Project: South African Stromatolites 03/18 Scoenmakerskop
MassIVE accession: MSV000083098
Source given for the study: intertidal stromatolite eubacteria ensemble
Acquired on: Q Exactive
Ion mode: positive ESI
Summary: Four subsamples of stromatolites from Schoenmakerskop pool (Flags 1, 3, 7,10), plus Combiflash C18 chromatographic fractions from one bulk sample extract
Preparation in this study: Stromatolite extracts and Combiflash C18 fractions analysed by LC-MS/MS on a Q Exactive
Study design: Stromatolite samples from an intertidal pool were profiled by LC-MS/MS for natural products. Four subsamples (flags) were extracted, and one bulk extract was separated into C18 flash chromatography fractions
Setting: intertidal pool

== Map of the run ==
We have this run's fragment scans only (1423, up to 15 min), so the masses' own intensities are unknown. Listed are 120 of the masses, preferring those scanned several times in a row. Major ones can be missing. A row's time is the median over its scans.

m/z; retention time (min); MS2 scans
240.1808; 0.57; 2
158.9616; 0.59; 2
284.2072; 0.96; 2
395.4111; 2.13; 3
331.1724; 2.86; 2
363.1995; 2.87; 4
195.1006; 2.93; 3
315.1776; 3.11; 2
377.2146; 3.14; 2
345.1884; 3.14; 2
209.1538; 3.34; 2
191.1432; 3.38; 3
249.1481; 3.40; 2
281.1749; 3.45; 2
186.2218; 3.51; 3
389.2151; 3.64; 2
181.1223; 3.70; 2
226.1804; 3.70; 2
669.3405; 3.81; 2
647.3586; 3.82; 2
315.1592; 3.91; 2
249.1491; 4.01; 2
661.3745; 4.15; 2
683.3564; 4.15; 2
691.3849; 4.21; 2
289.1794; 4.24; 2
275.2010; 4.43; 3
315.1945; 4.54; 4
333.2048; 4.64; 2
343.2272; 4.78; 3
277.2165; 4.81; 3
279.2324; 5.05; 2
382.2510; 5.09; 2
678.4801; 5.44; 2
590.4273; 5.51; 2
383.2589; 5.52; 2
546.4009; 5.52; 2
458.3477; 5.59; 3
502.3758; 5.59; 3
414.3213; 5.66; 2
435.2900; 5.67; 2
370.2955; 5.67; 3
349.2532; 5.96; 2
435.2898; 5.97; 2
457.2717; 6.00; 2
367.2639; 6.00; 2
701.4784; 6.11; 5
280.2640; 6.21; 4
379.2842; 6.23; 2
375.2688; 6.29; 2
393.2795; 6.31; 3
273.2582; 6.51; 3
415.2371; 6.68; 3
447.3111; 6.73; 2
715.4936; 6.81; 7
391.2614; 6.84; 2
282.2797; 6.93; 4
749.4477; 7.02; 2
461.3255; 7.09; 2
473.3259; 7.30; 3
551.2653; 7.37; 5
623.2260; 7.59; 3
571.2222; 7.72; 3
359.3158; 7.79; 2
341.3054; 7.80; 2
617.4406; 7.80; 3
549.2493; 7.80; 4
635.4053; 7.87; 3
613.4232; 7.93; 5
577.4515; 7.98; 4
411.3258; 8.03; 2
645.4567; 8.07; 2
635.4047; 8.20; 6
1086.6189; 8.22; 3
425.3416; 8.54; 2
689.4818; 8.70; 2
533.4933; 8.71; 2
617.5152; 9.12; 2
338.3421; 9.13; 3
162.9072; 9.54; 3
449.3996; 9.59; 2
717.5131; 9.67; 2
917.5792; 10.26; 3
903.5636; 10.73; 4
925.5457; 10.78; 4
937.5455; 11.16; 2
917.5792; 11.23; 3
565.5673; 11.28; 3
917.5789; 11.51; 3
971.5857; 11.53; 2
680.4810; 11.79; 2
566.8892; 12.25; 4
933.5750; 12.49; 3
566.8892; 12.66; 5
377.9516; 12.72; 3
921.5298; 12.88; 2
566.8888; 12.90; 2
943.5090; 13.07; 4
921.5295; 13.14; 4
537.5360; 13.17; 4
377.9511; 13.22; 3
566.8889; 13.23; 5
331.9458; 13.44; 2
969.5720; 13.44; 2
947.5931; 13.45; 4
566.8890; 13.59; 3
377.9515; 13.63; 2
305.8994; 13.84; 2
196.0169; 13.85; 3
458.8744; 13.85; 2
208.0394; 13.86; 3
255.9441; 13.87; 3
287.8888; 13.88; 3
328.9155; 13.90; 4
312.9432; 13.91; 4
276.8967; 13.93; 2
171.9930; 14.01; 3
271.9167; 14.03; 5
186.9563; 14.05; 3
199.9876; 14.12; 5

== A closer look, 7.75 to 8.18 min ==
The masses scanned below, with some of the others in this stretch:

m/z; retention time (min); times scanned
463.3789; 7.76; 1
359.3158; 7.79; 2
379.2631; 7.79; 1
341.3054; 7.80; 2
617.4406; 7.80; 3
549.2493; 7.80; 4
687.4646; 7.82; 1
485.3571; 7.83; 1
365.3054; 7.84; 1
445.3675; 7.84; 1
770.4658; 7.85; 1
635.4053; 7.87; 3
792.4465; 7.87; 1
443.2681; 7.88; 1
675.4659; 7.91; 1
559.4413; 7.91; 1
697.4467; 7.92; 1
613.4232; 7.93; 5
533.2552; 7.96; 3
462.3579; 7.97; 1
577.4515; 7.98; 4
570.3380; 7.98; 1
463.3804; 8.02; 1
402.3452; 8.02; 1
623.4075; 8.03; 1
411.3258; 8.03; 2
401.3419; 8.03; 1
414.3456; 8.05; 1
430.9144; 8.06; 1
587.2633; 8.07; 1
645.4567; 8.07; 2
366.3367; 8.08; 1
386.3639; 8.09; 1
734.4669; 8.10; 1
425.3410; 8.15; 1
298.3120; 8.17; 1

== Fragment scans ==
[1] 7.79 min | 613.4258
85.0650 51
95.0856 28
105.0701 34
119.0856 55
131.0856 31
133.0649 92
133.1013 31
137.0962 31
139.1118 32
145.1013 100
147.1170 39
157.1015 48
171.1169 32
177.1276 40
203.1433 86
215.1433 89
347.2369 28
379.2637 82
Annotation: Tentative composition C41H57O4+. Likely class: Prenol lipids.
Assigned peaks: 85.0650: C5H9O+; 95.0856: C7H11+; 105.0701: C8H9+; 119.0856: C9H11+; 131.0856: C10H11+; 133.0649: C9H9O+; 133.1013: C10H13+; 137.0962: C9H13O+; 139.1118: C9H15O+; 145.1013: C11H13+; 147.1170: C11H15+; 157.1015: C12H13+; 171.1169: C13H15+; 177.1276: C12H17O+; 203.1433: C14H19O+; 215.1433: C15H19O+; 347.2369: C25H31O+; 379.2637: C26H35O2+

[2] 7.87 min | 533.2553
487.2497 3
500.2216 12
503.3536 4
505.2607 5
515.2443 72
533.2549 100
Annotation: Likely formula C33H32N4O3 ([M+H]+, ion C33H33N4O3+). Likely class: Tetrapyrroles and derivatives.
Assigned peaks: 487.2497: C32H31N4O+ (CH2O2 lost); 500.2216: C32H28N4O2+•; 505.2607: C32H33N4O2+ (CO lost); 515.2443: C33H31N4O2+ (H2O lost); 533.2549: C33H33N4O3+ (precursor)

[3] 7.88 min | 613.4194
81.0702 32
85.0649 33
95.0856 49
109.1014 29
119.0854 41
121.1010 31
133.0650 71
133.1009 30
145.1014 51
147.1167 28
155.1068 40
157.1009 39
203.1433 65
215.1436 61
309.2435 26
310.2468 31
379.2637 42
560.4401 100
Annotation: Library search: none. Formula: undetermined. By mass alone: 157.1009 C12H13+, 155.1068 C9H15O2+, 147.1167 C11H15+, 145.1014 C11H13+, 133.1009 C10H13+, 121.1010 C9H13+, 119.0854 C9H11+, 109.1014 C8H13+, 95.0856 C7H11+, 85.0649 C5H9O+, 81.0702 C6H9+.

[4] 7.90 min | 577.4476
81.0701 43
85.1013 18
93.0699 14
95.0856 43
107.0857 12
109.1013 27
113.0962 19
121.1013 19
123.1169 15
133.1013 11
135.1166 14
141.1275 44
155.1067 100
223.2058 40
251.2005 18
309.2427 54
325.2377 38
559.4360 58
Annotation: Tentative composition C35H61O6+.
Assigned peaks: 81.0701: C6H9+; 85.1013: C6H13+; 93.0699: C7H9+; 95.0856: C7H11+; 107.0857: C8H11+; 109.1013: C8H13+; 113.0962: C7H13O+; 121.1013: C9H13+; 123.1169: C9H15+; 133.1013: C10H13+; 135.1166: C10H15+; 141.1275: C9H17O+; 155.1067: C9H15O2+; 223.2058: C15H27O+; 251.2005: C16H27O2+; 309.2427: C19H33O3+; 325.2377: C19H33O4+; 559.4360: C35H59O5+ (H2O lost)

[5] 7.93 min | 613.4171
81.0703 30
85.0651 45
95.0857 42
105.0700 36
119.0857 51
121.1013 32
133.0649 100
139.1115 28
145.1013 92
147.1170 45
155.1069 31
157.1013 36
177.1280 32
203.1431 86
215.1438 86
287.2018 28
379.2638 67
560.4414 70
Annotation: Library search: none. Formula candidates: C30H61O12+, score 0.46; C31H57N4O8+, score 0.45; C41H58O2P+, score 0.09. By mass alone: 157.1013 C12H13+, 155.1069 C9H15O2+, 147.1170 C11H15+, 145.1013 C11H13+, 121.1013 C9H13+, 119.0857 C9H11+, 105.0700 C8H9+, 95.0857 C7H11+, 85.0651 C5H9O+, 81.0703 C6H9+.

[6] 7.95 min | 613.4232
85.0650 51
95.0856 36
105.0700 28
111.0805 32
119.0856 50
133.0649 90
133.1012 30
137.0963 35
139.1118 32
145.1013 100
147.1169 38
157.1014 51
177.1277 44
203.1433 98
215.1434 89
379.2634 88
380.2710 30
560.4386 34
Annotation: Tentative composition C41H57O4+. Likely class: Prenol lipids.
Assigned peaks: 85.0650: C5H9O+; 95.0856: C7H11+; 105.0700: C8H9+; 111.0805: C7H11O+; 119.0856: C9H11+; 133.0649: C9H9O+; 133.1012: C10H13+; 137.0963: C9H13O+; 139.1118: C9H15O+; 145.1013: C11H13+; 147.1169: C11H15+; 157.1014: C12H13+; 177.1277: C12H17O+; 203.1433: C14H19O+; 215.1434: C15H19O+; 379.2634: C26H35O2+; 380.2710: C26H36O2+•

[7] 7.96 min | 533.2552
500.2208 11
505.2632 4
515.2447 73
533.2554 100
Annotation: Likely formula C33H32N4O3 ([M+H]+, ion C33H33N4O3+). Likely class: Tetrapyrroles and derivatives.
Assigned peaks: 500.2208: C32H28N4O2+•; 515.2447: C33H31N4O2+ (H2O lost); 533.2554: C33H33N4O3+ (precursor)

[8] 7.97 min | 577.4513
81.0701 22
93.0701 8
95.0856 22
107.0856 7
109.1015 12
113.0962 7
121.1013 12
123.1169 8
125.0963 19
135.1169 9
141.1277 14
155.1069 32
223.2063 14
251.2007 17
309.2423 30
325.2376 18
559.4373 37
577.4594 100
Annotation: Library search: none. Formula: undetermined. By mass alone: 155.1069 C9H15O2+, 141.1277 C9H17O+, 135.1169 C10H15+, 125.0963 C8H13O+, 123.1169 C9H15+, 121.1013 C9H13+, 113.0962 C7H13O+, 109.1015 C8H13+, 107.0856 C8H11+, 95.0856 C7H11+, 93.0701 C7H9+, 81.0701 C6H9+.

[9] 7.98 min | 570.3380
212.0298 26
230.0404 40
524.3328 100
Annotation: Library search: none. Formula candidates: C30H53NO5PS+, score 0.85. The first would be C30H52NO5PS as [M+H]+. Mass differences fit CH2O2 to 524.3328.

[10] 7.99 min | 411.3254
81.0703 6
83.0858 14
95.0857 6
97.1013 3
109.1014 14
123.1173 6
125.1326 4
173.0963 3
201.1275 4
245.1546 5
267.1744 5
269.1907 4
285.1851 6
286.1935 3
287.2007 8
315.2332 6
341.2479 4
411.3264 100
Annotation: Likely formula C28H42O2 ([M+H]+, ion C28H43O2+). Likely class: Steroids and steroid derivatives.
Assigned peaks: 81.0703: C6H9+; 83.0858: C6H11+; 95.0857: C7H11+; 97.1013: C7H13+; 109.1014: C8H13+; 123.1173: C9H15+; 125.1326: C9H17+; 173.0963: C12H13O+; 201.1275: C14H17O+; 245.1546: C16H21O2+; 267.1744: C19H23O+; 269.1907: C19H25O+; 285.1851: C19H25O2+; 286.1935: C19H26O2+•; 287.2007: C19H27O2+; 315.2332: C21H31O2+ (C7H12 lost); 341.2479: C23H33O2+ (C5H10 lost); 411.3264: C28H43O2+ (precursor)
Structure candidates for C28H42O2 [M+H]+, most likely first: CC(C)C(C)C=CC(C)C1CCC2=C3C(=O)C=C4CC(O)CCC4(C)C3CCC21C 0.22; CC(C)C(C)C=CC(C)C1CCC2C3=CC=C4CC(O)CCC4(C)C3C(=O)CC21C 0.03; other 0.75

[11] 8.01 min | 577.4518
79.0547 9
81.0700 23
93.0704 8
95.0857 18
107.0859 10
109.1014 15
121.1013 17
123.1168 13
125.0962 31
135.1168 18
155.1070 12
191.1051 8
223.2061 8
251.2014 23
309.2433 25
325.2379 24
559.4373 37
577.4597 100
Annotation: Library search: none. Formula: undetermined. By mass alone: 155.1070 C9H15O2+, 135.1168 C10H15+, 125.0962 C8H13O+, 123.1168 C9H15+, 121.1013 C9H13+, 109.1014 C8H13+, 107.0859 C8H11+, 95.0857 C7H11+, 93.0704 C7H9+, 81.0700 C6H9+, 79.0547 C6H7+.

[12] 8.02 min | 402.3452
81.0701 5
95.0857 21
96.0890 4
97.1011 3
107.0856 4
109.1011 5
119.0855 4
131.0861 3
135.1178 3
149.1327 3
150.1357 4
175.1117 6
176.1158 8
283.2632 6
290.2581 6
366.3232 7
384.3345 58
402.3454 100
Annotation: Ion formula C27H45O2+; adduct and structure open. What was isolated is the M+1 isotope of that ion.

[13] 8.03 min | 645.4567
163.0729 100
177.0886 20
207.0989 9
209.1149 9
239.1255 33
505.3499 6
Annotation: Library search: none. Formula: undetermined.

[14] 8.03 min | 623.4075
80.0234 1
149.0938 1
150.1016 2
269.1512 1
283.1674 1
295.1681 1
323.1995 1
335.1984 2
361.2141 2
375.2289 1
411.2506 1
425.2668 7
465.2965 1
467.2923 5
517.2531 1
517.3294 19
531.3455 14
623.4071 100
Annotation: Likely formula C40H56O4 ([M+Na]+, ion C40H56NaO4+). Likely class: Prenol lipids.
Assigned peaks: 149.0938: C8H14NaO+; 269.1512: C16H22NaO2+; 283.1674: C17H24NaO2+; 295.1681: C18H24NaO2+; 323.1995: C20H28NaO2+; 335.1984: C21H28NaO2+; 361.2141: C23H30NaO2+; 375.2289: C24H32NaO2+; 411.2506: C24H36NaO4+; 425.2668: C25H38NaO4+; 465.2965: C28H42NaO4+; 467.2923: C31H40NaO2+; 517.3294: C32H46NaO4+; 531.3455: C33H48NaO4+ (C7H8 lost); 623.4071: C40H56NaO4+ (precursor)
Structure candidates for C40H56O4 [M+Na]+, most likely first: violaxanthin, CC(C=CC=C(C)C=CC12OC1(C)CC(O)CC2(C)C)=CC=CC=C(C)C=CC=C(C)C=CC12OC1(C)CC(O)CC2(C)C 0.06; capsorubin, CC(C=CC=C(C)C=CC(=O)C1(C)CC(O)CC1(C)C)=CC=CC=C(C)C=CC=C(C)C=CC(=O)C1(C)CC(O)CC1(C)C 0.05; 9'-cis-neoxanthin, CC(C=C=C1C(C)(C)CC(O)CC1(C)O)=CC=CC(C)=CC=CC=C(C)C=CC=C(C)C=CC12OC1(C)CC(O)CC2(C)C 0.04; other 0.85

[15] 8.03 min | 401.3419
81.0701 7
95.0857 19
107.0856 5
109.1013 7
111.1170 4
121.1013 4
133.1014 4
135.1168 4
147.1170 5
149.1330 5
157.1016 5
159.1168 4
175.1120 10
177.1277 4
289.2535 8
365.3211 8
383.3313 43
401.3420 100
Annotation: Ion formula C27H45O2+; adduct and structure open. Likely class: Steroids and steroid derivatives.
Assigned peaks: 81.0701: C6H9+; 95.0857: C7H11+; 107.0856: C8H11+; 109.1013: C8H13+; 111.1170: C8H15+; 121.1013: C9H13+; 133.1014: C10H13+; 135.1168: C10H15+; 147.1170: C11H15+; 149.1330: C11H17+; 157.1016: C12H13+; 159.1168: C12H15+; 175.1120: C12H15O+; 177.1277: C12H17O+; 289.2535: C20H33O+; 365.3211: C27H41+ (2 H2O lost); 383.3313: C27H43O+ (H2O lost); 401.3420: C27H45O2+ (precursor)

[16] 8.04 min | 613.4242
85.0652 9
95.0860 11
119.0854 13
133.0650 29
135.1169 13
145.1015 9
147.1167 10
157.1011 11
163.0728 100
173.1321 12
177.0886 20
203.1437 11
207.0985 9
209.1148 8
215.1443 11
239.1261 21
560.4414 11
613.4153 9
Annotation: Tentative composition C41H57O4+. This scan alone may not settle the call.

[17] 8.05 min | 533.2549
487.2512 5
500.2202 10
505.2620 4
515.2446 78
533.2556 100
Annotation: Likely formula C33H32N4O3 ([M+H]+, ion C33H33N4O3+). Likely class: Tetrapyrroles and derivatives.
Assigned peaks: 487.2512: C32H31N4O+ (CH2O2 lost); 500.2202: C32H28N4O2+•; 505.2620: C32H33N4O2+ (CO lost); 515.2446: C33H31N4O2+ (H2O lost); 533.2556: C33H33N4O3+ (precursor)

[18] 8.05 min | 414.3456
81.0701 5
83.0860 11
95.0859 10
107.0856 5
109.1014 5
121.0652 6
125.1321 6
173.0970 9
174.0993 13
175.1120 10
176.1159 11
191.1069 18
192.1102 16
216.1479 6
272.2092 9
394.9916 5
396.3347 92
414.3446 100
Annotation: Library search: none. Formula: undetermined. Mass differences fit H2O to 396.3347. By mass alone: 125.1321 C9H17+, 121.0652 C8H9O+, 109.1014 C8H13+, 107.0856 C8H11+, 95.0859 C7H11+, 83.0860 C6H11+, 81.0701 C6H9+.

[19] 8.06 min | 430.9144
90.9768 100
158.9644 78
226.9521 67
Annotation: Reads as salt cluster ion.

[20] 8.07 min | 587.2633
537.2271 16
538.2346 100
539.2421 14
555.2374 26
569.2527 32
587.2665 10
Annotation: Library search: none. Formula candidates: C35H39O8+, score 0.68; C34H36N4NaO4+, score 0.15; C33H40NaO8+, score 0.13. Under C35H39O8+: peaks explained: 569.2527 C35H37O7+, 555.2374 C34H35O7+, 539.2421 C34H35O6+, 537.2271 C34H33O6+. Mass differences fit H2O to 569.2527, CH4O to 555.2374.

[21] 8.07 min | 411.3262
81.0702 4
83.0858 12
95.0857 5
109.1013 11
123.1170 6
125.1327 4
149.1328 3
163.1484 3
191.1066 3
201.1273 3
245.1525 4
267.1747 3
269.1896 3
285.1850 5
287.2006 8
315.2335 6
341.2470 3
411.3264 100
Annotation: Likely formula C28H42O2 ([M+H]+, ion C28H43O2+). Likely class: Steroids and steroid derivatives.
Assigned peaks: 81.0702: C6H9+; 83.0858: C6H11+; 95.0857: C7H11+; 109.1013: C8H13+; 123.1170: C9H15+; 125.1327: C9H17+; 149.1328: C11H17+; 163.1484: C12H19+; 191.1066: C12H15O2+; 201.1273: C14H17O+; 267.1747: C19H23O+; 269.1896: C19H25O+; 285.1850: C19H25O2+; 287.2006: C19H27O2+; 315.2335: C21H31O2+ (C7H12 lost); 341.2470: C23H33O2+ (C5H10 lost); 411.3264: C28H43O2+ (precursor)
Structure candidates for C28H42O2 [M+H]+, most likely first: CC(C)C(C)C=CC(C)C1CCC2=C3C(=O)C=C4CC(O)CCC4(C)C3CCC21C 0.22; CC(C)C(C)C=CC(C)C1CCC2C3=CC=C4CC(O)CCC4(C)C3C(=O)CC21C 0.03; other 0.75

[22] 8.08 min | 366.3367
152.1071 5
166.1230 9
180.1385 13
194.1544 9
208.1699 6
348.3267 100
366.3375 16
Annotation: Likely formula C23H43NO2 ([M+H]+, ion C23H44NO2+).
Assigned peaks: 152.1071: C9H14NO+; 166.1230: C10H16NO+; 180.1385: C11H18NO+; 194.1544: C12H20NO+; 208.1699: C13H22NO+; 348.3267: C23H42NO+ (H2O lost); 366.3375: C23H44NO2+ (precursor)

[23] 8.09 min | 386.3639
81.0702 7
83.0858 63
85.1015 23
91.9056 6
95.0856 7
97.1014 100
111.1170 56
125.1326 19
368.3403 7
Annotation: Ion formula C23H48NO3+; adduct and structure open.
Assigned peaks: 81.0702: C6H9+; 83.0858: C6H11+; 85.1015: C6H13+; 95.0856: C7H11+; 97.1014: C7H13+; 111.1170: C8H15+; 125.1326: C9H17+

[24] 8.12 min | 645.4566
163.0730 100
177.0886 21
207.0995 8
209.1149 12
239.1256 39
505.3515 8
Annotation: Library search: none. Formula: undetermined.

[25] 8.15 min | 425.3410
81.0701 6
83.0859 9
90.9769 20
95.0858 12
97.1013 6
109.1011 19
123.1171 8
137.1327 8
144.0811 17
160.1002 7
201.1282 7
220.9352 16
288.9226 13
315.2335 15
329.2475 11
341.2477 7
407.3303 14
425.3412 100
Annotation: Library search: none. Formula: undetermined. Mass differences fit H2O to 407.3303. By mass alone: 144.0811 C10H10N+, 137.1327 C10H17+, 123.1171 C9H15+, 109.1011 C8H13+, 97.1013 C7H13+, 95.0858 C7H11+, 83.0859 C6H11+, 81.0701 C6H9+.

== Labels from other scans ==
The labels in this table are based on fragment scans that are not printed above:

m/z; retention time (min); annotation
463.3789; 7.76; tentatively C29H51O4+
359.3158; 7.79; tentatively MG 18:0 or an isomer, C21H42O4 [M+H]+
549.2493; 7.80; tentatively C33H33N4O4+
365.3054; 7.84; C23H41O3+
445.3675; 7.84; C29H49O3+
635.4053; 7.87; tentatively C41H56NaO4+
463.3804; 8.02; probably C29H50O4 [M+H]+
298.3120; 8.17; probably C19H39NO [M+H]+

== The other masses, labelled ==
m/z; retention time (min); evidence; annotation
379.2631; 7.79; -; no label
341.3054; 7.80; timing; probably [M+H-H2O]+ of the molecule that gives 359.3158 (tentatively MG 18:0 or an isomer)
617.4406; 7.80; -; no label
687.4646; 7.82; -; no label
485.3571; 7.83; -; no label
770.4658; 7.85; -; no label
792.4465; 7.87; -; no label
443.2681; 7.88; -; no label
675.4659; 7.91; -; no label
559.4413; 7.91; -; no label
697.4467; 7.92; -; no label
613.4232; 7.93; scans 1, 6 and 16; tentatively C41H57O4+
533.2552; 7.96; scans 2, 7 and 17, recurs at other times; probably C33H32N4O3 [M+H]+ (perhaps background, or a peak's tail)
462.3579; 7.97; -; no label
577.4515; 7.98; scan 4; tentatively C35H61O6+
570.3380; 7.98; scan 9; no label
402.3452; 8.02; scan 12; perhaps an isotope peak of C27H45O2+
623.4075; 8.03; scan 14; probably C40H56O4 [M+Na]+
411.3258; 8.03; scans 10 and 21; probably C28H42O2 [M+H]+
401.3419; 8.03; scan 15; C27H45O2+
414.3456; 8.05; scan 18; no label
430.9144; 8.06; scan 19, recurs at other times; probably a salt cluster ion (perhaps background, or a peak's tail)
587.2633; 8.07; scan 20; no label
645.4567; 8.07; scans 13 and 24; no label
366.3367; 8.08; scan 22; probably C23H43NO2 [M+H]+
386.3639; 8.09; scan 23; C23H48NO3+
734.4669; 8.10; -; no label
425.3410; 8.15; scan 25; no label

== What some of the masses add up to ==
- At 7.79 min, 2 masses probably come from one molecule, tentatively MG 18:0 or an isomer (C21H42O4): 359.3158 [M+H]+ and 341.3054 [M+H-H2O]+.